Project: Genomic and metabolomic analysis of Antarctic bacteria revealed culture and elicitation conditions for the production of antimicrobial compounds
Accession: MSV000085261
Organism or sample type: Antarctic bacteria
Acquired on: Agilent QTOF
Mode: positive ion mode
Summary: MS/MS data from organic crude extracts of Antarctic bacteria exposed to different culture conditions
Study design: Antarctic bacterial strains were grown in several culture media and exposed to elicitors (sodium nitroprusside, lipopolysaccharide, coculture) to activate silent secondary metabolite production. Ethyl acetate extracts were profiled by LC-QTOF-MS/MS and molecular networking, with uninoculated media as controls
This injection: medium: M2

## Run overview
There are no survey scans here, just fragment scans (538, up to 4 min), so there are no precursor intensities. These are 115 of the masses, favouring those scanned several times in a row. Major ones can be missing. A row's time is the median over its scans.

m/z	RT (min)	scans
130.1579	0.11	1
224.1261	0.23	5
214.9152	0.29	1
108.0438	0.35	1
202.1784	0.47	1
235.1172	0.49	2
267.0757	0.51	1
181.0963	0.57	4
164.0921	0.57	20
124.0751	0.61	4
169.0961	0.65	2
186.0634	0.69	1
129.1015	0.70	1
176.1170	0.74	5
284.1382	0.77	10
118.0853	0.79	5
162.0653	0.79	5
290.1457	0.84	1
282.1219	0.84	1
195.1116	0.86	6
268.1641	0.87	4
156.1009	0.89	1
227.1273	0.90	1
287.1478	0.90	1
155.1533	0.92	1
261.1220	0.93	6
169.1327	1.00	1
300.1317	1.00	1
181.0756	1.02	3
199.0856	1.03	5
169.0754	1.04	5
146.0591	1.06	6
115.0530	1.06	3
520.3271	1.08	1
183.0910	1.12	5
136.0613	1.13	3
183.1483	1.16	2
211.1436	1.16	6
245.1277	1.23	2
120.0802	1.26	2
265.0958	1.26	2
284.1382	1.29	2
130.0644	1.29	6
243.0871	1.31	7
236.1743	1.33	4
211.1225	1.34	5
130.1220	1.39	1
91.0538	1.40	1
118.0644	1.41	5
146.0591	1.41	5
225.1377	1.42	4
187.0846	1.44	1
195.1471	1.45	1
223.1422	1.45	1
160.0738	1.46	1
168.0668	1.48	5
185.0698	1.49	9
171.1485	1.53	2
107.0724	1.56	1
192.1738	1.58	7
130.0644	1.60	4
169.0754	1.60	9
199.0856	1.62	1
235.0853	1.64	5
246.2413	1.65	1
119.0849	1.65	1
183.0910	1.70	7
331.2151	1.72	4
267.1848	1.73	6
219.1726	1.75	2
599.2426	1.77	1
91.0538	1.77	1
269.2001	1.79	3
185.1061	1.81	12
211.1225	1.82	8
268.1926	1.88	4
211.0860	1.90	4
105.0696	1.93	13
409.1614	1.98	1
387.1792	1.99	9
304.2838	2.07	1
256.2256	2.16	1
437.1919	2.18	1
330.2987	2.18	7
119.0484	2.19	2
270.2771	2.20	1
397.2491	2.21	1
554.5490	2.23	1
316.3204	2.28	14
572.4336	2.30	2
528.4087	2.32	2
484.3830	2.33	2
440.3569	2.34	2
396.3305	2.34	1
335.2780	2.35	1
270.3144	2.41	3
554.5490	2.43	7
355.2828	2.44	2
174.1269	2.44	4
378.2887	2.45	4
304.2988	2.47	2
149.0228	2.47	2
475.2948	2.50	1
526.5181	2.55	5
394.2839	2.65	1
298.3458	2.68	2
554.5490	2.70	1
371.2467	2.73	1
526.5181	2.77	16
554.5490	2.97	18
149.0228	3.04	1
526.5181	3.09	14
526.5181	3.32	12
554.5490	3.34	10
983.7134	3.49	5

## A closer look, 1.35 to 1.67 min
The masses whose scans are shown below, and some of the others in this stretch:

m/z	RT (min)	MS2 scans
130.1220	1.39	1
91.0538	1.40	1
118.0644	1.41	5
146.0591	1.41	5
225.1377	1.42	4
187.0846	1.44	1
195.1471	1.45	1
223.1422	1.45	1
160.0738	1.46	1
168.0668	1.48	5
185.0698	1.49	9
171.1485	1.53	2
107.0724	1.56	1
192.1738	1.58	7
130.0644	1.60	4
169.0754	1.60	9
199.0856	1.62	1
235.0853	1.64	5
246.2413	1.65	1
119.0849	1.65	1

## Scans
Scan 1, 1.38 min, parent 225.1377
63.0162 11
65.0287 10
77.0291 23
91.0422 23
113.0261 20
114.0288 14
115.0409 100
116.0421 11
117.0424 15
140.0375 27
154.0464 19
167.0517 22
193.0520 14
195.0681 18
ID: Ion C15H17N2+, likely [M+H]+ of C15H16N2; structure open. This scan alone may not settle the call. Confidence 0.79.
Structure candidates for C15H16N2 [M+H]+, most likely first: 1-butyl-9H-pyrido[3,4-b]indole, CCCCc1nccc2c1[nH]c1ccccc12 0.21; 1-(2-methylpropyl)-9H-pyrido[3,4-b]indole, CC(C)Cc1nccc2c1[nH]c1ccccc12 0.15; none of these 0.64

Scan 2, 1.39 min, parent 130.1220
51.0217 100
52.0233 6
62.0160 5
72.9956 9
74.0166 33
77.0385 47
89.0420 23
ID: Best ion formula, uncertain: C7H16NO+. Much of the strong signal is not assigned to this ion.

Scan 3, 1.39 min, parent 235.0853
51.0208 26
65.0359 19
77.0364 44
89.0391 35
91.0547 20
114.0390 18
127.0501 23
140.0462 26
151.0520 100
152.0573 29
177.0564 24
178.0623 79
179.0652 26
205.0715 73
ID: Best ion formula, uncertain: C15H11N2O+. This scan alone may not settle the call. Much of the strong signal is not assigned to this ion.

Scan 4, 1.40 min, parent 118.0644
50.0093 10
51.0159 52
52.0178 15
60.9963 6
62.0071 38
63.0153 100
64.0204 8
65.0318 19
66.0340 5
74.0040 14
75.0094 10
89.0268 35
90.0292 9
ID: Best ion formula, uncertain: C8H8N+. Much of the strong signal is not assigned to this ion.

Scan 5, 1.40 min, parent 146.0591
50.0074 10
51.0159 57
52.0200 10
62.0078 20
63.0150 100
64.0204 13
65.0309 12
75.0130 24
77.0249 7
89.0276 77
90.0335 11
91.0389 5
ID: Composition C9H8NO+; not identified further. This scan alone may not settle the call. Much of the strong signal is not assigned to this ion.

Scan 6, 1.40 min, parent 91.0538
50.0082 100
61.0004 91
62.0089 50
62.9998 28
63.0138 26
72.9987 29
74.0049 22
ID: Best ion formula, uncertain: C7H7+. This scan alone may not settle the call. Much of the strong signal is not assigned to this ion.

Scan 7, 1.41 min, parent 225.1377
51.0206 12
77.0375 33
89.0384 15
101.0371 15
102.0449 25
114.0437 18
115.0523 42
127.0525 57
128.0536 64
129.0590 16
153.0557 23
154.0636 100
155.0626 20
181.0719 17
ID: Ion C15H17N2+, likely [M+H]+ of C15H16N2; structure open. Confidence 0.83.
Structure candidates for C15H16N2 [M+H]+, most likely first: 1-butyl-9H-pyrido[3,4-b]indole, CCCCc1nccc2c1[nH]c1ccccc12 0.23; 1-(2-methylpropyl)-9H-pyrido[3,4-b]indole, CC(C)Cc1nccc2c1[nH]c1ccccc12 0.17; none of these 0.60
Assigned peaks: 77.0375 C6H5+ (C9H12N2 lost); 89.0384 C7H5+ (C8H12N2 lost); 101.0371 C8H5+ (C7H12N2 lost); 115.0523 C9H7+ (C6H10N2 lost); 127.0525 C10H7+ (C5H10N2 lost); 154.0636 C11H8N+ (C4H9N lost)

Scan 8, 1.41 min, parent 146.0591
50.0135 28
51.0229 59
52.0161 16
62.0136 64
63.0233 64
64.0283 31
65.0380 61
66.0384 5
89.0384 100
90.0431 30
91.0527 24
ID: Composition C9H8NO+; not identified further. Confidence 1.00. Class: Indoles and derivatives.
Assigned peaks: 51.0229 C4H3+ (C5H5NO lost); 63.0233 C5H3+ (C4H5NO lost); 65.0380 C5H5+ (C4H3NO lost); 89.0384 C7H5+ (C2H3NO lost); 91.0527 C7H7+ (C2HNO lost)

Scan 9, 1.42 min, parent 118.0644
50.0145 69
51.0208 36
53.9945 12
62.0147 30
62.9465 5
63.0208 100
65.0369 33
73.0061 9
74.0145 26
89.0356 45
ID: Composition C8H8N+; not identified further. This scan alone may not settle the call. Much of the strong signal is not assigned to this ion.

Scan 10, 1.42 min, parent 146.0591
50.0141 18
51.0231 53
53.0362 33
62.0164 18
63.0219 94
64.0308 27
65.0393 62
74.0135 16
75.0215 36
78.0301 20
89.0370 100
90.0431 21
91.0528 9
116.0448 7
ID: Composition C9H8NO+; not identified further. Confidence 1.00.
Assigned peaks: 51.0231 C4H3+ (C5H5NO lost); 63.0219 C5H3+ (C4H5NO lost); 65.0393 C5H5+ (C4H3NO lost); 89.0370 C7H5+ (C2H3NO lost); 91.0528 C7H7+ (C2HNO lost)

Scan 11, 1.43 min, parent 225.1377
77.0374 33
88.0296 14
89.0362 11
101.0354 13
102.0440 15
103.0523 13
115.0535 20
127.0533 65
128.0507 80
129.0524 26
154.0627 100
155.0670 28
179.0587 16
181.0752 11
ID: Ion C15H17N2+, likely [M+H]+ of C15H16N2; structure open. This scan alone may not settle the call. Confidence 0.81.
Structure candidates for C15H16N2 [M+H]+, most likely first: 1-butyl-9H-pyrido[3,4-b]indole, CCCCc1nccc2c1[nH]c1ccccc12 0.16; Marinoquinoline B, CC(C)Cc1nc2ccccc2c2cc[nH]c12 0.08; 1-(2-methylpropyl)-9H-pyrido[3,4-b]indole, CC(C)Cc1nccc2c1[nH]c1ccccc12 0.04; none of these 0.72
Assigned peaks: 77.0374 C6H5+ (C9H12N2 lost); 103.0523 C8H7+ (C7H10N2 lost); 115.0535 C9H7+ (C6H10N2 lost); 127.0533 C10H7+ (C5H10N2 lost); 128.0507 C9H6N+ (C6H11N lost); 181.0752 C12H9N2+ (C3H8 lost)

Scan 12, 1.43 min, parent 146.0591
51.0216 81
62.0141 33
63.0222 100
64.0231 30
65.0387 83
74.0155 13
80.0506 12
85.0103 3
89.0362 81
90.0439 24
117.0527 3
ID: Composition C9H8NO+; not identified further. Confidence 1.00.
Assigned peaks: 51.0216 C4H3+ (C5H5NO lost); 63.0222 C5H3+ (C4H5NO lost); 65.0387 C5H5+ (C4H3NO lost); 80.0506 C5H6N+ (C4H2O lost)

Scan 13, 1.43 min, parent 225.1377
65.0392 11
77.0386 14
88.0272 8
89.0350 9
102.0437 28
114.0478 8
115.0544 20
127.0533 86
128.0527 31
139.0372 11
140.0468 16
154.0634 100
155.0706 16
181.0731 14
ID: Ion C15H17N2+, likely [M+H]+ of C15H16N2; structure open. This scan alone may not settle the call. Confidence 0.81.
Structure candidates for C15H16N2 [M+H]+, most likely first: 1-butyl-9H-pyrido[3,4-b]indole, CCCCc1nccc2c1[nH]c1ccccc12 0.16; Marinoquinoline B, CC(C)Cc1nc2ccccc2c2cc[nH]c12 0.08; 1-(2-methylpropyl)-9H-pyrido[3,4-b]indole, CC(C)Cc1nccc2c1[nH]c1ccccc12 0.04; none of these 0.72
Assigned peaks: 65.0392 C5H5+ (C10H12N2 lost); 77.0386 C6H5+ (C9H12N2 lost); 115.0544 C9H7+ (C6H10N2 lost); 127.0533 C10H7+ (C5H10N2 lost); 154.0634 C11H8N+ (C4H9N lost)

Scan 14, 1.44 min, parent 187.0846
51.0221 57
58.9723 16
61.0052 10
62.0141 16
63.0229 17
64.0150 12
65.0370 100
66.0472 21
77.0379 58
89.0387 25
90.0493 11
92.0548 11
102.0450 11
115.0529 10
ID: Best ion formula, uncertain: C11H11N2O+. Another ion of the same compound would help confirm this. Confidence 0.60.
Assigned peaks: 51.0221 C4H3+ (C7H8N2O lost); 63.0229 C5H3+ (C6H8N2O lost); 65.0370 C5H5+ (C6H6N2O lost); 77.0379 C6H5+ (C5H6N2O lost); 89.0387 C7H5+ (C4H6N2O lost); 115.0529 C9H7+ (C2H4N2O lost)

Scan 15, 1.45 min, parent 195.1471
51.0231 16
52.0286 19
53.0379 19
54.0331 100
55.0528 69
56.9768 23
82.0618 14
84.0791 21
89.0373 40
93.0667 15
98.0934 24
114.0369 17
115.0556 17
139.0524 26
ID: Best ion formula, uncertain: C11H19N2O+. This scan alone may not settle the call. Confidence 0.78.
Assigned peaks: 51.0231 C4H3+ (C7H16N2O lost); 53.0379 C4H5+ (C7H14N2O lost); 54.0331 C3H4N+ (C8H15NO lost); 55.0528 C4H7+ (C7H12N2O lost); 84.0791 C5H10N+ (C6H9NO lost); 89.0373 C7H5+

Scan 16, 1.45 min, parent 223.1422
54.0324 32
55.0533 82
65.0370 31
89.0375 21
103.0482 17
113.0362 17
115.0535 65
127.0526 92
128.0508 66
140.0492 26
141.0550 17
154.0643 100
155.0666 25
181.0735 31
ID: Best ion formula, uncertain: C12H19N2O2+. This scan alone may not settle the call. Confidence 0.72.
Assigned peaks: 54.0324 C3H4N+ (C9H15NO2 lost); 55.0533 C4H7+ (C8H12N2O2 lost); 65.0370 C5H5+ (C7H14N2O2 lost); 89.0375 C7H5+ (C5H14N2O2 lost); 103.0482 C3H7N2O2+ (C9H12 lost); 115.0535 C9H7+; 127.0526 C10H7+

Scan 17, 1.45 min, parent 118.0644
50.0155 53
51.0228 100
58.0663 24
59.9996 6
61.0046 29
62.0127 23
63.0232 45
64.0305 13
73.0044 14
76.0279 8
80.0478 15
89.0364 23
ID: Composition C8H8N+; not identified further. Confidence 0.99.
Assigned peaks: 51.0228 C4H3+ (C4H5N lost); 63.0232 C5H3+ (C3H5N lost); 80.0478 C5H6N+ (C3H2 lost)

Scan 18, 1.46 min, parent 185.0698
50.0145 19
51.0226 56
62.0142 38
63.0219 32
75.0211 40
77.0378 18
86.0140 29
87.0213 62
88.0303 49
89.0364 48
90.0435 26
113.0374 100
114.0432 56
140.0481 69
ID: Ion C11H9N2O+, likely [M+H]+ of C11H8N2O; structure open. Confidence 0.76.
Assigned peaks: 51.0226 C4H3+ (C7H6N2O lost); 63.0219 C5H3+ (C6H6N2O lost); 77.0378 C6H5+ (C5H4N2O lost); 113.0374 C9H5+ (C2H4N2O lost); 140.0481 C10H6N+ (CH3NO lost)

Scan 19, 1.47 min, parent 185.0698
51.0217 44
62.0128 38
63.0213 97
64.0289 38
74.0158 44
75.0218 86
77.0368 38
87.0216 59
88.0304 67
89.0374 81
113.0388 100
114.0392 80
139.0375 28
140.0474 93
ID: Ion C11H9N2O+, likely [M+H]+ of C11H8N2O; structure open. Confidence 0.75.
Assigned peaks: 51.0217 C4H3+ (C7H6N2O lost); 63.0213 C5H3+ (C6H6N2O lost); 77.0368 C6H5+ (C5H4N2O lost); 89.0374 C7H5+ (C4H4N2O lost); 113.0388 C9H5+ (C2H4N2O lost); 140.0474 C10H6N+ (CH3NO lost)

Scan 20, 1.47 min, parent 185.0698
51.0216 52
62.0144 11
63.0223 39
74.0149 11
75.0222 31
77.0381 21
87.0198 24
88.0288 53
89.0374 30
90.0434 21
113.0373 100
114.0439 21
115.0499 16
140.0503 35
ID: Ion C11H9N2O+, likely [M+H]+ of C11H8N2O; structure open. Confidence 0.76.
Assigned peaks: 51.0216 C4H3+ (C7H6N2O lost); 63.0223 C5H3+ (C6H6N2O lost); 77.0381 C6H5+ (C5H4N2O lost); 89.0374 C7H5+ (C4H4N2O lost); 113.0373 C9H5+ (C2H4N2O lost); 140.0503 C10H6N+ (CH3NO lost)

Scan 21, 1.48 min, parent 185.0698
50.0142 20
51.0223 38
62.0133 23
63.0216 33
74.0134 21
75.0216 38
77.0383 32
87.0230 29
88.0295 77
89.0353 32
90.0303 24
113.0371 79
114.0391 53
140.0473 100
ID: Ion C11H9N2O+, likely [M+H]+ of C11H8N2O; structure open. Confidence 0.75.
Assigned peaks: 51.0223 C4H3+ (C7H6N2O lost); 63.0216 C5H3+ (C6H6N2O lost); 77.0383 C6H5+ (C5H4N2O lost); 113.0371 C9H5+ (C2H4N2O lost)

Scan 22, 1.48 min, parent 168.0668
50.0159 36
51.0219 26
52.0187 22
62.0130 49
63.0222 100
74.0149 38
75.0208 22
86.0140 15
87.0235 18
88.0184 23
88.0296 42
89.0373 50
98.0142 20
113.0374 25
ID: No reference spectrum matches. No confident formula. By mass alone: 52.0187 C3H2N+.

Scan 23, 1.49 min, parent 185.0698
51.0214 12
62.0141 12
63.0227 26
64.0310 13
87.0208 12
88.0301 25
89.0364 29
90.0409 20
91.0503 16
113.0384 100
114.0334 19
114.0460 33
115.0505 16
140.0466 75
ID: Best ion formula, uncertain: C11H9N2O+. Confidence 0.58.
Structure candidates for C11H8N2O [M+H]+, most likely first: 1H-perimidin-4-ol, Oc1ccc2cccc3c2c1N=CN3 0.14; none of these 0.86
Assigned peaks: 51.0214 C4H3+ (C7H6N2O lost); 63.0227 C5H3+ (C6H6N2O lost); 113.0384 C9H5+ (C2H4N2O lost)

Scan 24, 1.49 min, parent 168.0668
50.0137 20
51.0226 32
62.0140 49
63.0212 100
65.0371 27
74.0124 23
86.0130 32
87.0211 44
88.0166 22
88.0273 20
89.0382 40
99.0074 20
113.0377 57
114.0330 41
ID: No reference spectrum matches. No confident formula.

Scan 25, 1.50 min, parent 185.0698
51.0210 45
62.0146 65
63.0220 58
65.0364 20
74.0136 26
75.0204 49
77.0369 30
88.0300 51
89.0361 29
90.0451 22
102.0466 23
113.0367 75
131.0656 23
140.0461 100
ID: Ion C11H9N2O+, likely [M+H]+ of C11H8N2O; structure open. Confidence 0.75.
Assigned peaks: 63.0220 C5H3+ (C6H6N2O lost); 77.0369 C6H5+ (C5H4N2O lost); 113.0367 C9H5+ (C2H4N2O lost)

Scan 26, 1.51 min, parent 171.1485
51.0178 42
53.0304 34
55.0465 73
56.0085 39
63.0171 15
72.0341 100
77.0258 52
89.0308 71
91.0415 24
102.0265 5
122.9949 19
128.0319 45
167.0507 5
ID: Best ion formula, uncertain: C9H19N2O+. This scan alone may not settle the call. Much of the strong signal is not assigned to this ion.

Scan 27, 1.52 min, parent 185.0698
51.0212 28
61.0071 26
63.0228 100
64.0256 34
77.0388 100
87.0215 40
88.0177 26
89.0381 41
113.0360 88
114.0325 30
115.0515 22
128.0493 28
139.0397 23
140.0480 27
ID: Ion C11H9N2O+, likely [M+H]+ of C11H8N2O; structure open. Confidence 0.86.
Assigned peaks: 51.0212 C4H3+ (C7H6N2O lost); 63.0228 C5H3+ (C6H6N2O lost); 77.0388 C6H5+ (C5H4N2O lost); 89.0381 C7H5+ (C4H4N2O lost); 128.0493 C9H6N+ (C2H3NO lost); 140.0480 C10H6N+ (CH3NO lost)

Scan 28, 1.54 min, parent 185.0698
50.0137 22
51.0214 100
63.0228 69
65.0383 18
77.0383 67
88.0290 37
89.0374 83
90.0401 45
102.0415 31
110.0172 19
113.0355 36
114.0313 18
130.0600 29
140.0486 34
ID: Ion C11H9N2O+, likely [M+H]+ of C11H8N2O; structure open. Confidence 0.86.
Assigned peaks: 51.0214 C4H3+ (C7H6N2O lost); 63.0228 C5H3+ (C6H6N2O lost); 65.0383 C5H5+ (C6H4N2O lost); 77.0383 C6H5+ (C5H4N2O lost); 89.0374 C7H5+ (C4H4N2O lost); 140.0486 C10H6N+ (CH3NO lost)

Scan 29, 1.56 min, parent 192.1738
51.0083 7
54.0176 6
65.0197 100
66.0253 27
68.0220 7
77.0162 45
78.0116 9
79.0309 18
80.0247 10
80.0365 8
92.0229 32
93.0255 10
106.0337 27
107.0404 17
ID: Composition C13H22N+; not identified further. This scan alone may not settle the call. Much of the strong signal is not assigned to this ion.

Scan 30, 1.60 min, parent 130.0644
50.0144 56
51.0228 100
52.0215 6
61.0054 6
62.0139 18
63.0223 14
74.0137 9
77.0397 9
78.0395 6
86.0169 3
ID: [M+H]+ of Quinoline (C9H7N); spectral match. c12ccccc1cccn2. (Organoheterocyclic compounds > Quinolines and derivatives).
Assigned peaks: 51.0228 C4H3+ (C5H5N lost); 63.0223 C5H3+ (C4H5N lost); 77.0397 C6H5+ phenyl

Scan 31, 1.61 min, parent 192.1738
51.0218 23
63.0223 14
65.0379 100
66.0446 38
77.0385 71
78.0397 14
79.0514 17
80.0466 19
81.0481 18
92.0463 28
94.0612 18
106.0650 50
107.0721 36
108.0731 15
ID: Composition C13H22N+; not identified further. Confidence 1.00.
Assigned peaks: 51.0218 C4H3+ (C9H19N lost); 63.0223 C5H3+ (C8H19N lost); 65.0379 C5H5+ (C8H17N lost); 77.0385 C6H5+ (C7H17N lost); 106.0650 C7H8N+ (C6H14 lost)

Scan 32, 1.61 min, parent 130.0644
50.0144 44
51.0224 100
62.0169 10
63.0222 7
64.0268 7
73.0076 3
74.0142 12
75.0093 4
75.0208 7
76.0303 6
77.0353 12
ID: C9H7N, seen as [M+H]+. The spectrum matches Quinoline, c1ccc2ncccc2c1 (MSI level 2). (Organoheterocyclic compounds / Quinolines and derivatives).
Assigned peaks: 51.0224 C4H3+ (C5H5N lost); 63.0222 C5H3+ (C4H5N lost)

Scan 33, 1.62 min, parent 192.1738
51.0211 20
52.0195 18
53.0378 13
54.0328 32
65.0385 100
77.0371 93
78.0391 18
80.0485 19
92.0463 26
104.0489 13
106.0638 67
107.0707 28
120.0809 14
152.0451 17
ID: Composition C13H22N+; not identified further. Confidence 1.00. Class: Pyridines and derivatives.
Assigned peaks: 51.0211 C4H3+ (C9H19N lost); 52.0195 C3H2N+ (C10H20 lost); 53.0378 C4H5+ (C9H17N lost); 54.0328 C3H4N+ (C10H18 lost); 65.0385 C5H5+ (C8H17N lost); 77.0371 C6H5+ (C7H17N lost); 80.0485 C5H6N+ (C8H16 lost); 106.0638 C7H8N+ (C6H14 lost); 120.0809 C8H10N+ (C5H12 lost)

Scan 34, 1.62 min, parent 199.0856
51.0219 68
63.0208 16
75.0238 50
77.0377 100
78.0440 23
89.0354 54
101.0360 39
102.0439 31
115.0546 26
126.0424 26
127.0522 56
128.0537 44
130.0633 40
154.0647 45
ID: Best ion formula, uncertain: C12H11N2O+.

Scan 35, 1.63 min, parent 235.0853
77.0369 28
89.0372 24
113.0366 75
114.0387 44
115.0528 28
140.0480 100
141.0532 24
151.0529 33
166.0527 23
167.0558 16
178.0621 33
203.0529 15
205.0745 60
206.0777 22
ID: Ion C15H11N2O+, likely [M+H]+ of C15H10N2O; structure open. Confidence 0.90.
Structure candidates for C15H10N2O [M+H]+, most likely first: Cc1cc(=O)c2nccc3c4ccccc4n1c23 0.17; none of these 0.83
Assigned peaks: 77.0369 C6H5+ (C9H6N2O lost); 89.0372 C7H5+ (C8H6N2O lost); 113.0366 C9H5+ (C6H6N2O lost); 115.0528 C9H7+ (C6H4N2O lost); 140.0480 C10H6N+ (C5H5NO lost); 151.0529 C12H7+ (C3H4N2O lost); 205.0745 C14H9N2+ (CH2O lost)

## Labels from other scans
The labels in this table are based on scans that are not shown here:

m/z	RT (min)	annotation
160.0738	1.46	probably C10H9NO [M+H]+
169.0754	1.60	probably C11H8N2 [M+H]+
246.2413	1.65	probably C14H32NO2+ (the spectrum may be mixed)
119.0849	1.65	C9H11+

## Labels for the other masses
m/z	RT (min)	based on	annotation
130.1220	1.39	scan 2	tentatively C7H16NO+ (the spectrum may be mixed)
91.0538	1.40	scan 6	tentatively C7H7+ (the spectrum may be mixed)
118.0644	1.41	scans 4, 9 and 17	tentatively C8H8N+ (the spectrum may be mixed)
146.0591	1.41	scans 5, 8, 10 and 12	probably C9H8NO+ (the spectrum may be mixed)
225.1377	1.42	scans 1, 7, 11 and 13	probably C15H16N2 [M+H]+
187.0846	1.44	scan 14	tentatively C11H11N2O+
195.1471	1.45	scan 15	tentatively C11H19N2O+
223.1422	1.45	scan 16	tentatively C12H19N2O2+
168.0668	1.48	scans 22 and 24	unknown
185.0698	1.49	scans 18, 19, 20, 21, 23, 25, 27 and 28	probably C11H8N2O [M+H]+
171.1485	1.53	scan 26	tentatively C9H19N2O+ (the spectrum may be mixed)
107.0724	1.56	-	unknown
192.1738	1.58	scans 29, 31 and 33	probably C13H22N+ (the spectrum may be mixed)
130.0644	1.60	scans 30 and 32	putatively Quinoline, C9H7N [M+H]+
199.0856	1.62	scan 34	tentatively C12H11N2O+
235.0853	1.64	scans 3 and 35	probably C15H10N2O [M+H]+